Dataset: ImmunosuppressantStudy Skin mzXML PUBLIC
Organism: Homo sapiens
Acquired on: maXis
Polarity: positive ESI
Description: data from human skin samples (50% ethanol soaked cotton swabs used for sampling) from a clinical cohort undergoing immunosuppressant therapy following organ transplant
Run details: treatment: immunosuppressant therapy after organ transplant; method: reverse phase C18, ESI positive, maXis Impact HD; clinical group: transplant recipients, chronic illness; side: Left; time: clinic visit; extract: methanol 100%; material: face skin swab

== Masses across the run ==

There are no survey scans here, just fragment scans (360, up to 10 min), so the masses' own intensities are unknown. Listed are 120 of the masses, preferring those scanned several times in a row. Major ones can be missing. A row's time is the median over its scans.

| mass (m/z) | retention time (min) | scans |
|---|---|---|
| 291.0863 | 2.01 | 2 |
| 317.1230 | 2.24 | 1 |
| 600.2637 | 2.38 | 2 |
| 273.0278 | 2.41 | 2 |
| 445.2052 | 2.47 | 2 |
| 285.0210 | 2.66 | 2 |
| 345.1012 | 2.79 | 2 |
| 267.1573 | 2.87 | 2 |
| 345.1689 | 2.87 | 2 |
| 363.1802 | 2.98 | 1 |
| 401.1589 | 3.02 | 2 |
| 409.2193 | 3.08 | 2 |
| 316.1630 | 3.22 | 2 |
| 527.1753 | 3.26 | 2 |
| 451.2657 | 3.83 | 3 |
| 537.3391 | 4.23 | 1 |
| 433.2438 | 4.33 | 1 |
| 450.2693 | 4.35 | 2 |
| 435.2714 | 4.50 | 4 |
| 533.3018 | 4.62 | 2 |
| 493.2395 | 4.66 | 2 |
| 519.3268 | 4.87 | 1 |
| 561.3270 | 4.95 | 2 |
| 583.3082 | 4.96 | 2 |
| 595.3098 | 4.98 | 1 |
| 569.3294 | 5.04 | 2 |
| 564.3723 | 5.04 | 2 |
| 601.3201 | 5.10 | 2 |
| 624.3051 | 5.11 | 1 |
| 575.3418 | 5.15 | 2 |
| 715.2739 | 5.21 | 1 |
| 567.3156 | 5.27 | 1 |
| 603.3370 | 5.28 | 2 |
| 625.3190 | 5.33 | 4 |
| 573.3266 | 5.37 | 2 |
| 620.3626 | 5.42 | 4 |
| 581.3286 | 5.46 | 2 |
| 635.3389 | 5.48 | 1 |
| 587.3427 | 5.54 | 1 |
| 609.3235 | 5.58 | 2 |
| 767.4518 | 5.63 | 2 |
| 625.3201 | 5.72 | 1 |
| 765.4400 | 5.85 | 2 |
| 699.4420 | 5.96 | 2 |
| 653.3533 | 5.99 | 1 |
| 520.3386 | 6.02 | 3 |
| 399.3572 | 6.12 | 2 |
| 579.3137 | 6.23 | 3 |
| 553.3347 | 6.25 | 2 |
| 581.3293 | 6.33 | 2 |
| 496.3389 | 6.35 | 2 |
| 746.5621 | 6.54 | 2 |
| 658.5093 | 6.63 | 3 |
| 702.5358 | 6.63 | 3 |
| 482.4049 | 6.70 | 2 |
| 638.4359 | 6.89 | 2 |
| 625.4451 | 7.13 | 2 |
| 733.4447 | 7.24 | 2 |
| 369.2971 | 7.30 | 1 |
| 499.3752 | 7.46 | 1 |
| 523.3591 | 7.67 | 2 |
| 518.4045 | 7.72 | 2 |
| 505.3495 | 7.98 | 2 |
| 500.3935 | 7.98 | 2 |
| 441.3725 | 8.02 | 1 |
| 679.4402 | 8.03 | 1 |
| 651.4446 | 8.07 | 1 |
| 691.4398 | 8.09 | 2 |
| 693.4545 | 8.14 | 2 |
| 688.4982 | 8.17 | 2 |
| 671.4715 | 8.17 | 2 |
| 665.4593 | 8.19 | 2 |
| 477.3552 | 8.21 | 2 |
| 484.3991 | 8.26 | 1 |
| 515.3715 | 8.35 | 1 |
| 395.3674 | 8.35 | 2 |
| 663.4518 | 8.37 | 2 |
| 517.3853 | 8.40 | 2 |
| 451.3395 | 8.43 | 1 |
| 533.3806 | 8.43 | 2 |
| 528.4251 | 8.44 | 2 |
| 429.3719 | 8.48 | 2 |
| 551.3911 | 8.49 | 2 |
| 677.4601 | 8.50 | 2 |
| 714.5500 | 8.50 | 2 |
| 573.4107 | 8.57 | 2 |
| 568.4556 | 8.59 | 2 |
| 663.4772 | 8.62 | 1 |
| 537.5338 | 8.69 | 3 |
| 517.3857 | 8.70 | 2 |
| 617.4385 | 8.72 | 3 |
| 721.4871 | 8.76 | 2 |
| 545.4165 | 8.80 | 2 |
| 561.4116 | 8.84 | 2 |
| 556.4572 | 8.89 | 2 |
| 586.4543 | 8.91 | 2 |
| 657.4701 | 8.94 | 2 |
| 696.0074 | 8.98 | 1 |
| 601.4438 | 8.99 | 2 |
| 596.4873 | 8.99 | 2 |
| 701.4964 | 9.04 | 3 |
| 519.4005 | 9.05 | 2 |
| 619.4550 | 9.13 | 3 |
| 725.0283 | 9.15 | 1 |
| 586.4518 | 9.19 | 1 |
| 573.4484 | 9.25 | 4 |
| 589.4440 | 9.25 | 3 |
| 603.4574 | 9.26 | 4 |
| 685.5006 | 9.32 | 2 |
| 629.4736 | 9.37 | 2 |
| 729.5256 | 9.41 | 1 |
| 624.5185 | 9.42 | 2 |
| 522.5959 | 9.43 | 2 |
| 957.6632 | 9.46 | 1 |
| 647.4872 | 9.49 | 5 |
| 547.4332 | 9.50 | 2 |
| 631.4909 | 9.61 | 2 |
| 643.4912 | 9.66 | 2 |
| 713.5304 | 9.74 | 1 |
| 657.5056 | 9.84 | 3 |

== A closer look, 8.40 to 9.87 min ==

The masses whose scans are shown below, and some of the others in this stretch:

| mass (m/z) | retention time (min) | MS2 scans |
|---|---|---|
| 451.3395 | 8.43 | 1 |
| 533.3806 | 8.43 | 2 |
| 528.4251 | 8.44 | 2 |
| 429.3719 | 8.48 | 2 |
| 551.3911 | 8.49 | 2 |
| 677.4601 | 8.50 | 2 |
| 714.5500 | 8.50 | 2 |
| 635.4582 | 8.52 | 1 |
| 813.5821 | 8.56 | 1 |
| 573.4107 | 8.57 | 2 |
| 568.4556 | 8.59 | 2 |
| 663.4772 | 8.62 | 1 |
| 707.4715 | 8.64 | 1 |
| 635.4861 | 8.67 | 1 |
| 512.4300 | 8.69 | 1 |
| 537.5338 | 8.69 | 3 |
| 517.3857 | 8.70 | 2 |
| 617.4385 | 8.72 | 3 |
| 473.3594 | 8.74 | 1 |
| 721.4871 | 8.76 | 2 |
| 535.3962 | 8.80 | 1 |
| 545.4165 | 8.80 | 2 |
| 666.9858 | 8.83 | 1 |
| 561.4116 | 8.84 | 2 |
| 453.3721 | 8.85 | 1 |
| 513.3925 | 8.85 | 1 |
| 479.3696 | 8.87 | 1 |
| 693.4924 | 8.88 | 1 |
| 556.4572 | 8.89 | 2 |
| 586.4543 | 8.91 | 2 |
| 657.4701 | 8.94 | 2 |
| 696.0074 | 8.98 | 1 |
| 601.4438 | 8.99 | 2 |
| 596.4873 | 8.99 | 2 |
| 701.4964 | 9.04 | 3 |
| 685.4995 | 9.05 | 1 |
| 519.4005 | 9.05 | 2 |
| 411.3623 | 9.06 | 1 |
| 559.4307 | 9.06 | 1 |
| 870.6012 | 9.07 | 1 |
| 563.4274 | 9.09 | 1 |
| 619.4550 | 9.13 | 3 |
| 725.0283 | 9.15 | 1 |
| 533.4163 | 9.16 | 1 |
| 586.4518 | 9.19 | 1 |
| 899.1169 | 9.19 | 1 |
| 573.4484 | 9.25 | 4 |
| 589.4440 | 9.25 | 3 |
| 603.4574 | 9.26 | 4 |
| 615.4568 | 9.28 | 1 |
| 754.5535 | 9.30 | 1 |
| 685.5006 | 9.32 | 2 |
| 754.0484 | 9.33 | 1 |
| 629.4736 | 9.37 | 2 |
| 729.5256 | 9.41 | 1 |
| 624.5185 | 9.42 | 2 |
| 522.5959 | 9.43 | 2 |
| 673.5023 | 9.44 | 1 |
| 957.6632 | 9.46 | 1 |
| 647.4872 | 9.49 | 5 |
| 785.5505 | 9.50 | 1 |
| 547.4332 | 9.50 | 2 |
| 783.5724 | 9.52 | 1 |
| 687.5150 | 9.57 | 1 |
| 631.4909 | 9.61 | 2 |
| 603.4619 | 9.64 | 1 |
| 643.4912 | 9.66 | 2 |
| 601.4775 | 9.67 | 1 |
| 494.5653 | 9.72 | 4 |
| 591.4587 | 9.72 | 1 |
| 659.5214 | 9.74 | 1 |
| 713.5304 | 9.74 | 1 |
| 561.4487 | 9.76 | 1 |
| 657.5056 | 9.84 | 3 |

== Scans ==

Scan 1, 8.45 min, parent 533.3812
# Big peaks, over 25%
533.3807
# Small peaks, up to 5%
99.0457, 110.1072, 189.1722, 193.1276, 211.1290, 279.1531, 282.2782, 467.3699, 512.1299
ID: Composition C30H54NaO6+; not identified further. Another ion of the same compound would help confirm this.

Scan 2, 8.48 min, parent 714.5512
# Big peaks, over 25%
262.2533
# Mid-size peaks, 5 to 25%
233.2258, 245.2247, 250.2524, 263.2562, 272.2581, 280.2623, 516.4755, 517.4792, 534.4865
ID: A weak lead: HexCer 34:2;O3, C40H75NO9, [M+H]+.
Peak formulas, by exact mass:
- 534.4865: C34H64NO3+
- 280.2623: C18H34NO+
- 272.2581: C16H34NO2+
- 262.2533: C18H32N+
- 250.2524: C17H32N+
- 233.2258: C17H29+

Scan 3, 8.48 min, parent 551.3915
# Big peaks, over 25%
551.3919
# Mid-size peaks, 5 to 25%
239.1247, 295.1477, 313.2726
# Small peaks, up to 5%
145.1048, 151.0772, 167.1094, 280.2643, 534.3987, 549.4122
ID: Composition C30H56NaO7+; not identified further. Another ion of the same compound would help confirm this.

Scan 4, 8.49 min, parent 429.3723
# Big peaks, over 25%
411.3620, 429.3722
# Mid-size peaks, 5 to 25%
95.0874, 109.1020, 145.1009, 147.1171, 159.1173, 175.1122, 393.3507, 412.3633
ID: [M+H]+ of C29H48O2; a weak lead is CCC(CCC(C)C1CCC2C3C(=O)C=C4CC(O)CCC4(C)C3CCC12C)C(C)C or something close to it. Class: Steroids and steroid derivatives.
Chance of each structure for C29H48O2 [M+H]+:
- CCC(CCC(C)C1CCC2C3C(=O)C=C4CC(O)CCC4(C)C3CCC12C)C(C)C (0.24)
- 6alpha-hydroxystigmast-4-en-3-one, CCC(CCC(C)C1CCC2C3CC(O)C4=CC(=O)CCC4(C)C3CCC12C)C(C)C (0.10)
- CCC(CCC(C)C1CCC2C3C(C=O)=C4CC(O)CCC4(C)C3CCC12C)C(C)C (0.05)
- not listed (0.61)
Peak formulas, by exact mass:
- 429.3722: C29H49O2+ precursor
- 411.3620: C29H47O+ (H2O lost)
- 393.3507: C29H45+ (2 H2O lost)
- 175.1122: C12H15O+
- 159.1173: C12H15+
- 147.1171: C11H15+
- 145.1009: C11H13+
- 109.1020: C8H13+

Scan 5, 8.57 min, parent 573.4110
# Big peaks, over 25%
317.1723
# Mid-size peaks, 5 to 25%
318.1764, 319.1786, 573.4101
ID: Likely formula C33H58O6 ([M+Na]+, ion C33H58NaO6+).
Peak formulas, by exact mass:
- 573.4101: C33H58NaO6+ precursor
- 317.1723: C17H26NaO4+

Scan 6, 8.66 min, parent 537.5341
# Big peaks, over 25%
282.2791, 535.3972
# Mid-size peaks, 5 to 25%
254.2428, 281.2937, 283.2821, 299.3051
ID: [M+H]+ of C34H68N2O2; a weak lead is N-[2-(hexadecanoylamino)ethyl]hexadecanamide, CCCCCCCCCCCCCCCC(=O)NCCNC(=O)CCCCCCCCCCCCCCC or something close to it.
Peak formulas, by exact mass:
- 299.3051: C18H39N2O+
- 282.2791: C18H36NO+
- 281.2937: C18H37N2+

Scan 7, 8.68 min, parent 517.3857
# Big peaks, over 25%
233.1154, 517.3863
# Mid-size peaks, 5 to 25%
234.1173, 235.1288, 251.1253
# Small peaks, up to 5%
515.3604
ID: Best ion formula, uncertain: C30H54NaO5+. Another ion of the same compound would help confirm this.
Peak formulas, by exact mass:
- 517.3863: C30H54NaO5+ precursor
- 251.1253: C12H20NaO4+
- 233.1154: C12H18NaO3+

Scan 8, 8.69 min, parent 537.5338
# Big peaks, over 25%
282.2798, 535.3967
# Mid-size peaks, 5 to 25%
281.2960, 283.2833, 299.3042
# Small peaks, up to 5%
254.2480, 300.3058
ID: Best ion formula, uncertain: C34H69N2O2+. This scan alone may not settle the call.
Chance of each structure for C34H68N2O2 [M+H]+:
- N-[2-(hexadecanoylamino)ethyl]hexadecanamide, CCCCCCCCCCCCCCCC(=O)NCCNC(=O)CCCCCCCCCCCCCCC (0.25)
- 2-hexyl-N-[2-(2-hexyldecanoylamino)ethyl]decanamide, CCCCCCCCC(CCCCCC)C(=O)NCCNC(=O)C(CCCCCC)CCCCCCCC (0.03)
- not listed (0.72)
Peak formulas, by exact mass:
- 299.3042: C18H39N2O+
- 282.2798: C18H36NO+
- 281.2960: C18H37N2+
- 254.2480: C16H32NO+

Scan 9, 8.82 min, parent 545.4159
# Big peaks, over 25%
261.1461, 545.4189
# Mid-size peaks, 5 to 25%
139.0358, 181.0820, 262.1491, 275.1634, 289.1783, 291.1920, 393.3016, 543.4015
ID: Best ion formula, uncertain: C32H58NaO5+. This scan alone may not settle the call.
Peak formulas, by exact mass:
- 545.4189: C32H58NaO5+ precursor
- 393.3016: C24H41O4+
- 291.1920: C16H28NaO3+
- 261.1461: C14H22NaO3+
- 139.0358: C5H8NaO3+

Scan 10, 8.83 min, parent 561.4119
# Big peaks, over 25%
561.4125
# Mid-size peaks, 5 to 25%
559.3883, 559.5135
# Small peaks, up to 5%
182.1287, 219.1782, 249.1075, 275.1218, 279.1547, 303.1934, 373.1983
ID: Best ion formula, uncertain: C32H58NaO6+. Another ion of the same compound would help confirm this.

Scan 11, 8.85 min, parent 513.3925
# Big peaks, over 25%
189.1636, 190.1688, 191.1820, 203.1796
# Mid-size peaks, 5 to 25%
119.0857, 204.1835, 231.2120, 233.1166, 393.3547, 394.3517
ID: Best ion formula, uncertain: C33H53O4+. This scan alone may not settle the call.
Peak formulas, by exact mass:
- 233.1166: C14H17O3+
- 231.2120: C17H27+
- 203.1796: C15H23+
- 189.1636: C14H21+
- 119.0857: C9H11+

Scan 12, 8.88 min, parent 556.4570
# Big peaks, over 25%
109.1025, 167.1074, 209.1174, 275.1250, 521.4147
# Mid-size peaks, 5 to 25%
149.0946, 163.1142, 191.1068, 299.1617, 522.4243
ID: Best ion formula, uncertain: C32H62NO6+. This scan alone may not settle the call.

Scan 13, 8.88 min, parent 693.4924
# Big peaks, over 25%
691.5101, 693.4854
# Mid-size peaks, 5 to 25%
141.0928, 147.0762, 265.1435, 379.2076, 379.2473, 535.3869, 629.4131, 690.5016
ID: Small ions: 147.0762 C5H11N2O3+. No confident formula. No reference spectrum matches.

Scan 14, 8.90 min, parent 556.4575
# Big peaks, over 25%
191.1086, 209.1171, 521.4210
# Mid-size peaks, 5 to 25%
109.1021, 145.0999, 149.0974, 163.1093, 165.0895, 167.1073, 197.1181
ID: Likely formula C32H58O6 ([M+NH4]+, ion C32H62NO6+). This scan alone may not settle the call.
Peak formulas, by exact mass:
- 521.4210: C32H57O5+ (H2O + NH3 lost)
- 209.1171: C12H17O3+
- 197.1181: C11H17O3+
- 167.1073: C10H15O2+
- 109.1021: C8H13+

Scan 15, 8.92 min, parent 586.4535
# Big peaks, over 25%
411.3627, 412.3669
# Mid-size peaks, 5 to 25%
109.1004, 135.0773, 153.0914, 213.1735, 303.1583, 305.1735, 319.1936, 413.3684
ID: Best ion formula, uncertain: C37H61O5+. What was isolated is the M+1 isotope of that ion.

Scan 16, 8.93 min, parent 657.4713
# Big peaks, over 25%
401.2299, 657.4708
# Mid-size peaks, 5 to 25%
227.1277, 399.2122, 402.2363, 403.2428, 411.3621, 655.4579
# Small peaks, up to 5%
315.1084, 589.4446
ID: Likely formula C38H66O7 ([M+Na]+, ion C38H66NaO7+). This scan alone may not settle the call.
Peak formulas, by exact mass:
- 657.4708: C38H66NaO7+ precursor
- 402.2363: C22H35NaO5+•
- 401.2299: C22H34NaO5+
- 399.2122: C22H32NaO5+
- 227.1277: C12H19O4+

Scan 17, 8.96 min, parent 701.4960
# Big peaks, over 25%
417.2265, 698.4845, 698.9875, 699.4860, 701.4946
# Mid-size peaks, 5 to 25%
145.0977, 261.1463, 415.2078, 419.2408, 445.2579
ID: No confident formula. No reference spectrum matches.

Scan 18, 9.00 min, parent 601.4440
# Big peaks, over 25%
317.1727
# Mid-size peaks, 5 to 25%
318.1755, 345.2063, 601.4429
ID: Best ion formula, uncertain: C37H61O6+. This scan alone may not settle the call.

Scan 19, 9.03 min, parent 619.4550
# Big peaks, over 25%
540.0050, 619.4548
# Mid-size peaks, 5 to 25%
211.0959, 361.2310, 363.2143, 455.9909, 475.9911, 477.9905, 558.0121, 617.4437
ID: No confident formula. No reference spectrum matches.

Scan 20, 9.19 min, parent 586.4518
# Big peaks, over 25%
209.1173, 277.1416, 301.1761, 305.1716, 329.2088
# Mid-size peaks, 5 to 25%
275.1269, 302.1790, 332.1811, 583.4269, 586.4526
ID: No confident formula. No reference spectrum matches.

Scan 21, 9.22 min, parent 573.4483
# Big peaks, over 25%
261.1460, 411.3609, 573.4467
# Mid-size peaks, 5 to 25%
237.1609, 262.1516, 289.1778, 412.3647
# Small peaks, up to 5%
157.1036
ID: Best ion formula, uncertain: C36H61O5+. This scan alone may not settle the call.

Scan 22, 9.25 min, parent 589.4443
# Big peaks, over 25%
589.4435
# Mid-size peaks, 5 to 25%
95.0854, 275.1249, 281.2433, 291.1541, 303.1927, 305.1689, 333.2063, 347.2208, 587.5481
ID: Best ion formula, uncertain: C36H61O6+. This scan alone may not settle the call.

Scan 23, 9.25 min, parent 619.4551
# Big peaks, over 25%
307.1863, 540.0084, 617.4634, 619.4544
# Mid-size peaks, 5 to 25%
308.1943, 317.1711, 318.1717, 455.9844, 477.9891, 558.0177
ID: No confident formula. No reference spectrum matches.

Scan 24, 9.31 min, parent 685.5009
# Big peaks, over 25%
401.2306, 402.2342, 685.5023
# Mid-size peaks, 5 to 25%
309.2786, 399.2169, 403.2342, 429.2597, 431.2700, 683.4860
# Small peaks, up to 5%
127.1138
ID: Best ion formula, uncertain: C40H70NaO7+.
Peak formulas, by exact mass:
- 685.5023: C40H70NaO7+ precursor
- 429.2597: C24H38NaO5+
- 401.2306: C22H34NaO5+
- 399.2169: C22H32NaO5+
- 309.2786: C20H37O2+

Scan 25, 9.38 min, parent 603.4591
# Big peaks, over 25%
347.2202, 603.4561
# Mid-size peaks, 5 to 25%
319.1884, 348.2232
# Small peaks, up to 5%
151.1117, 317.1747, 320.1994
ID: Best ion formula, uncertain: C37H63O6+. This scan alone may not settle the call.
Peak formulas, by exact mass:
- 347.2202: C21H31O4+
- 317.1747: C19H25O4+
- 151.1117: C10H15O+

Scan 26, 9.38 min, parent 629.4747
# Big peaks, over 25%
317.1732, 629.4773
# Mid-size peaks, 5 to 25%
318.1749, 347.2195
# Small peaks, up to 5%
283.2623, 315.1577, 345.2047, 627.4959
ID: Best ion formula, uncertain: C37H66NaO6+.
Peak formulas, by exact mass:
- 629.4773: C37H66NaO6+ precursor
- 347.2195: C19H32NaO4+
- 283.2623: C18H35O2+

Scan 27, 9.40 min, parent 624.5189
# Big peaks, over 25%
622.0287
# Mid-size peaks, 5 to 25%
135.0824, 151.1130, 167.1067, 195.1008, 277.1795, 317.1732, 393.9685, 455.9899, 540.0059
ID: Best ion formula, uncertain: C37H70NO6+. This scan alone may not settle the call. Some main peaks are unassigned, so the spectrum may be mixed.

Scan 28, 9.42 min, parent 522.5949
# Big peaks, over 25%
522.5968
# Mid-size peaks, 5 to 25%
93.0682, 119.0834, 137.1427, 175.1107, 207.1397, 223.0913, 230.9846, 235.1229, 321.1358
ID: Best ion formula, uncertain: C36H76N+. This scan alone may not settle the call.

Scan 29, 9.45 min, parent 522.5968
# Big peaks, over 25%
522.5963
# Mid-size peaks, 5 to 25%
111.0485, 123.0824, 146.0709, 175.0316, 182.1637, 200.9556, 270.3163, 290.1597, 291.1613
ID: Best ion formula, uncertain: C36H76N+.

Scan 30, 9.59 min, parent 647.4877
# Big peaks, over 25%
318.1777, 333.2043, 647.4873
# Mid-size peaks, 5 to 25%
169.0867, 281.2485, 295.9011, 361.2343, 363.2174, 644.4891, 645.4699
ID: Best ion formula, uncertain: C39H67O7+.

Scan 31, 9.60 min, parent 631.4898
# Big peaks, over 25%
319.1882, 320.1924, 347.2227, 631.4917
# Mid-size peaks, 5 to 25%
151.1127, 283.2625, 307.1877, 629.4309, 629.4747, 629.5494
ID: Small ions: 151.1127 C10H15O+. Tentative formulas, best first: C34H67N2O8+ 0.15. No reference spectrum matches.

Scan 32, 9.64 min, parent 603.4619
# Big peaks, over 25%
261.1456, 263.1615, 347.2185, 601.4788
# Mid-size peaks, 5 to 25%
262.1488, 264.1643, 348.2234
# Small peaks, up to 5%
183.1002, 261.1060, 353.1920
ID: Best ion formula, uncertain: C37H63O6+. This scan alone may not settle the call. Some main peaks are unassigned, so the spectrum may be mixed.

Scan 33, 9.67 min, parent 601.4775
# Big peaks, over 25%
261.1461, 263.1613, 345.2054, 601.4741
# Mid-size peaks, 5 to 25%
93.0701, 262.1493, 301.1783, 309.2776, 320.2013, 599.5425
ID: Small ions: 93.0701 C7H9+. No confident formula. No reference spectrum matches.

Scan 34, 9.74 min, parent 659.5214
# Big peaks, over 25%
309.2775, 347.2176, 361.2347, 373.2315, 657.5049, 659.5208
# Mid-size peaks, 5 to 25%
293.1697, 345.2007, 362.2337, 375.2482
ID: Tentative formulas, best first: C36H71N2O8+ 0.13. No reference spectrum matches.

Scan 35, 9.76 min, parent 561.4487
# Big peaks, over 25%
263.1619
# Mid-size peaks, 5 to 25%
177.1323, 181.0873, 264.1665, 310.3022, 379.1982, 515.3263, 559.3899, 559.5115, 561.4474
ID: Best ion formula, uncertain: C35H61O5+. This scan alone may not settle the call.

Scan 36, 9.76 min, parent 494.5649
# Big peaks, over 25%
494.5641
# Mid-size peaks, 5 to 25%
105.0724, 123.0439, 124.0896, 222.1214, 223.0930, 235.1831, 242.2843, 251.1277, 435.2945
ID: Best ion formula, uncertain: C34H72N+. This scan alone may not settle the call.

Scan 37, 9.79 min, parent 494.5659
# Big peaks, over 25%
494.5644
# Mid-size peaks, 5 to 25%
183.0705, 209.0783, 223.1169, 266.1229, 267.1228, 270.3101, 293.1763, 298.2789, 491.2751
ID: Composition C34H72N+; not identified further. This scan alone may not settle the call.

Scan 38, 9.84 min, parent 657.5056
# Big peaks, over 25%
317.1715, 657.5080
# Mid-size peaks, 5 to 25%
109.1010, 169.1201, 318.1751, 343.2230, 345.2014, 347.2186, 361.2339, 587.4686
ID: Best ion formula, uncertain: C36H74KO7+. Another ion of the same compound would help confirm this.
Peak formulas, by exact mass:
- 343.2230: C17H36KO4+
- 317.1715: C14H30KO5+
- 109.1010: C8H13+

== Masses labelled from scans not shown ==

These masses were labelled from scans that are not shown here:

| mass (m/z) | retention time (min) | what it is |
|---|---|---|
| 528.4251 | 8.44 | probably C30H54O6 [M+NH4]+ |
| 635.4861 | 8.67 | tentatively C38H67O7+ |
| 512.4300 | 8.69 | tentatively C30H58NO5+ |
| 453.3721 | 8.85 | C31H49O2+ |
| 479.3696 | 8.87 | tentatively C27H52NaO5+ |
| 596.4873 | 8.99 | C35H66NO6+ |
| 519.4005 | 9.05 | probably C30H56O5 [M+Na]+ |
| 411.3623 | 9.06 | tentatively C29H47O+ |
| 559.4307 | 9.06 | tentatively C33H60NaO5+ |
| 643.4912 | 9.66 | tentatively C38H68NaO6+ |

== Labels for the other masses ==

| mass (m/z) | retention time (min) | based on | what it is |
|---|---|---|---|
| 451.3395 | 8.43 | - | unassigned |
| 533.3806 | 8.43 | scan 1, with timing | probably [M+Na]+ of the molecule that gives 528.4251 (C30H54O6) |
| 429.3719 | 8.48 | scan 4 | tentatively CCC(CCC(C)C1CCC2C3C(=O)C=C4CC(O)CCC4(C)C3CCC12C)C(C)C or an isomer, C29H48O2 [M+H]+ |
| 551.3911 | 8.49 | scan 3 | probably C30H56NaO7+ |
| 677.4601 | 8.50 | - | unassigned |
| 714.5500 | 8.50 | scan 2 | tentatively HexCer 34:2;O3, C40H75NO9 [M+H]+ |
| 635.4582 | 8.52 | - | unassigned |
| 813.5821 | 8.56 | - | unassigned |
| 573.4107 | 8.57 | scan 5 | probably C33H58O6 [M+Na]+ |
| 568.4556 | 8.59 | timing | probably [M+NH4]+ of the molecule that gives 573.4107 (C33H58O6) |
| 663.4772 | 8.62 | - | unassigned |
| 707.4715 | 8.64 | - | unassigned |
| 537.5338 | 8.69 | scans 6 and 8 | tentatively N-[2-(hexadecanoylamino)ethyl]hexadecanamide or an isomer, C34H68N2O2 [M+H]+, usually a lab contaminant |
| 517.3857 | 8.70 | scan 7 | tentatively C30H54NaO5+ |
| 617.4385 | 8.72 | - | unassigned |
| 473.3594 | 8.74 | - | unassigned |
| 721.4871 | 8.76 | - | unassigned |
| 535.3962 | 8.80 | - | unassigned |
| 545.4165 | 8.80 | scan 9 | tentatively C32H58NaO5+ |
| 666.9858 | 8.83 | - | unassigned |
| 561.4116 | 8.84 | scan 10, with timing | probably [M+Na]+ of the molecule that gives 556.4572 (C32H58O6) |
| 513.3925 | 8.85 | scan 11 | tentatively C33H53O4+ |
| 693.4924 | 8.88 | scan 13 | unassigned |
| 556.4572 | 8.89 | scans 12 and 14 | probably C32H58O6 [M+NH4]+ |
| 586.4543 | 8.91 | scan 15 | perhaps an isotope peak of C37H61O5+ |
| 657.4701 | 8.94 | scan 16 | probably C38H66O7 [M+Na]+ |
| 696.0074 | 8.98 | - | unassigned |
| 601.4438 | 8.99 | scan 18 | tentatively C37H61O6+ |
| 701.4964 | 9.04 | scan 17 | unassigned |
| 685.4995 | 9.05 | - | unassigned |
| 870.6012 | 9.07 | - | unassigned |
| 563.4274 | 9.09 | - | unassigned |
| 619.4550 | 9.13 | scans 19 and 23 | unassigned |
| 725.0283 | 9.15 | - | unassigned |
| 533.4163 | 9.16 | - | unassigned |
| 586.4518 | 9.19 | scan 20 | unassigned |
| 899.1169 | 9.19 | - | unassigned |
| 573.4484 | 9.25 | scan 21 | tentatively C36H61O5+ |
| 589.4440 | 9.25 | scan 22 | tentatively C36H61O6+ |
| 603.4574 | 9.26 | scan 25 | tentatively C37H63O6+ |
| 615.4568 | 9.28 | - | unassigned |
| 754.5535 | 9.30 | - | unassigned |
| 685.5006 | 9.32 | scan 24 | tentatively C40H70NaO7+ |
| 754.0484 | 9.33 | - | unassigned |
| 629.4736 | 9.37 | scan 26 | tentatively C37H66NaO6+ |
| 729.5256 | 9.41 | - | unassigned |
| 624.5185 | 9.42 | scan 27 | tentatively C37H70NO6+ (the spectrum may be mixed) |
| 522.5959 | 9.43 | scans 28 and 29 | tentatively C36H76N+ |
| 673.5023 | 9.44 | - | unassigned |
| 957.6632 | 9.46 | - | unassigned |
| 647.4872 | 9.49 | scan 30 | tentatively C39H67O7+ |
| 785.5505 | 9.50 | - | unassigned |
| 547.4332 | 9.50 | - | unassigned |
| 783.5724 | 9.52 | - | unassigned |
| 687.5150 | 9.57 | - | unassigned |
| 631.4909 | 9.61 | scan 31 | unassigned |
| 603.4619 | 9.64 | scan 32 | tentatively C37H63O6+ (the spectrum may be mixed) |
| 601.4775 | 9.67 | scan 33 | unassigned |
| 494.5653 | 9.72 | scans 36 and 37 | tentatively C34H72N+ |
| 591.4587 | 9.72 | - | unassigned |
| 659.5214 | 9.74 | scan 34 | unassigned |
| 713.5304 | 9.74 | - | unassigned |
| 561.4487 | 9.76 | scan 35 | tentatively C35H61O5+ |
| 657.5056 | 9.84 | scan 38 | tentatively C36H74KO7+ |

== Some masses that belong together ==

- At 8.44 min, 2 masses probably come from one molecule, C30H54O6: 528.4251 [M+NH4]+ and 533.3806 [M+Na]+.
- At 8.57 min, 2 masses probably come from one molecule, C33H58O6: 573.4107 [M+Na]+ and 568.4556 [M+NH4]+.
- At 8.89 min, 2 masses probably come from one molecule, C32H58O6: 556.4572 [M+NH4]+ and 561.4116 [M+Na]+.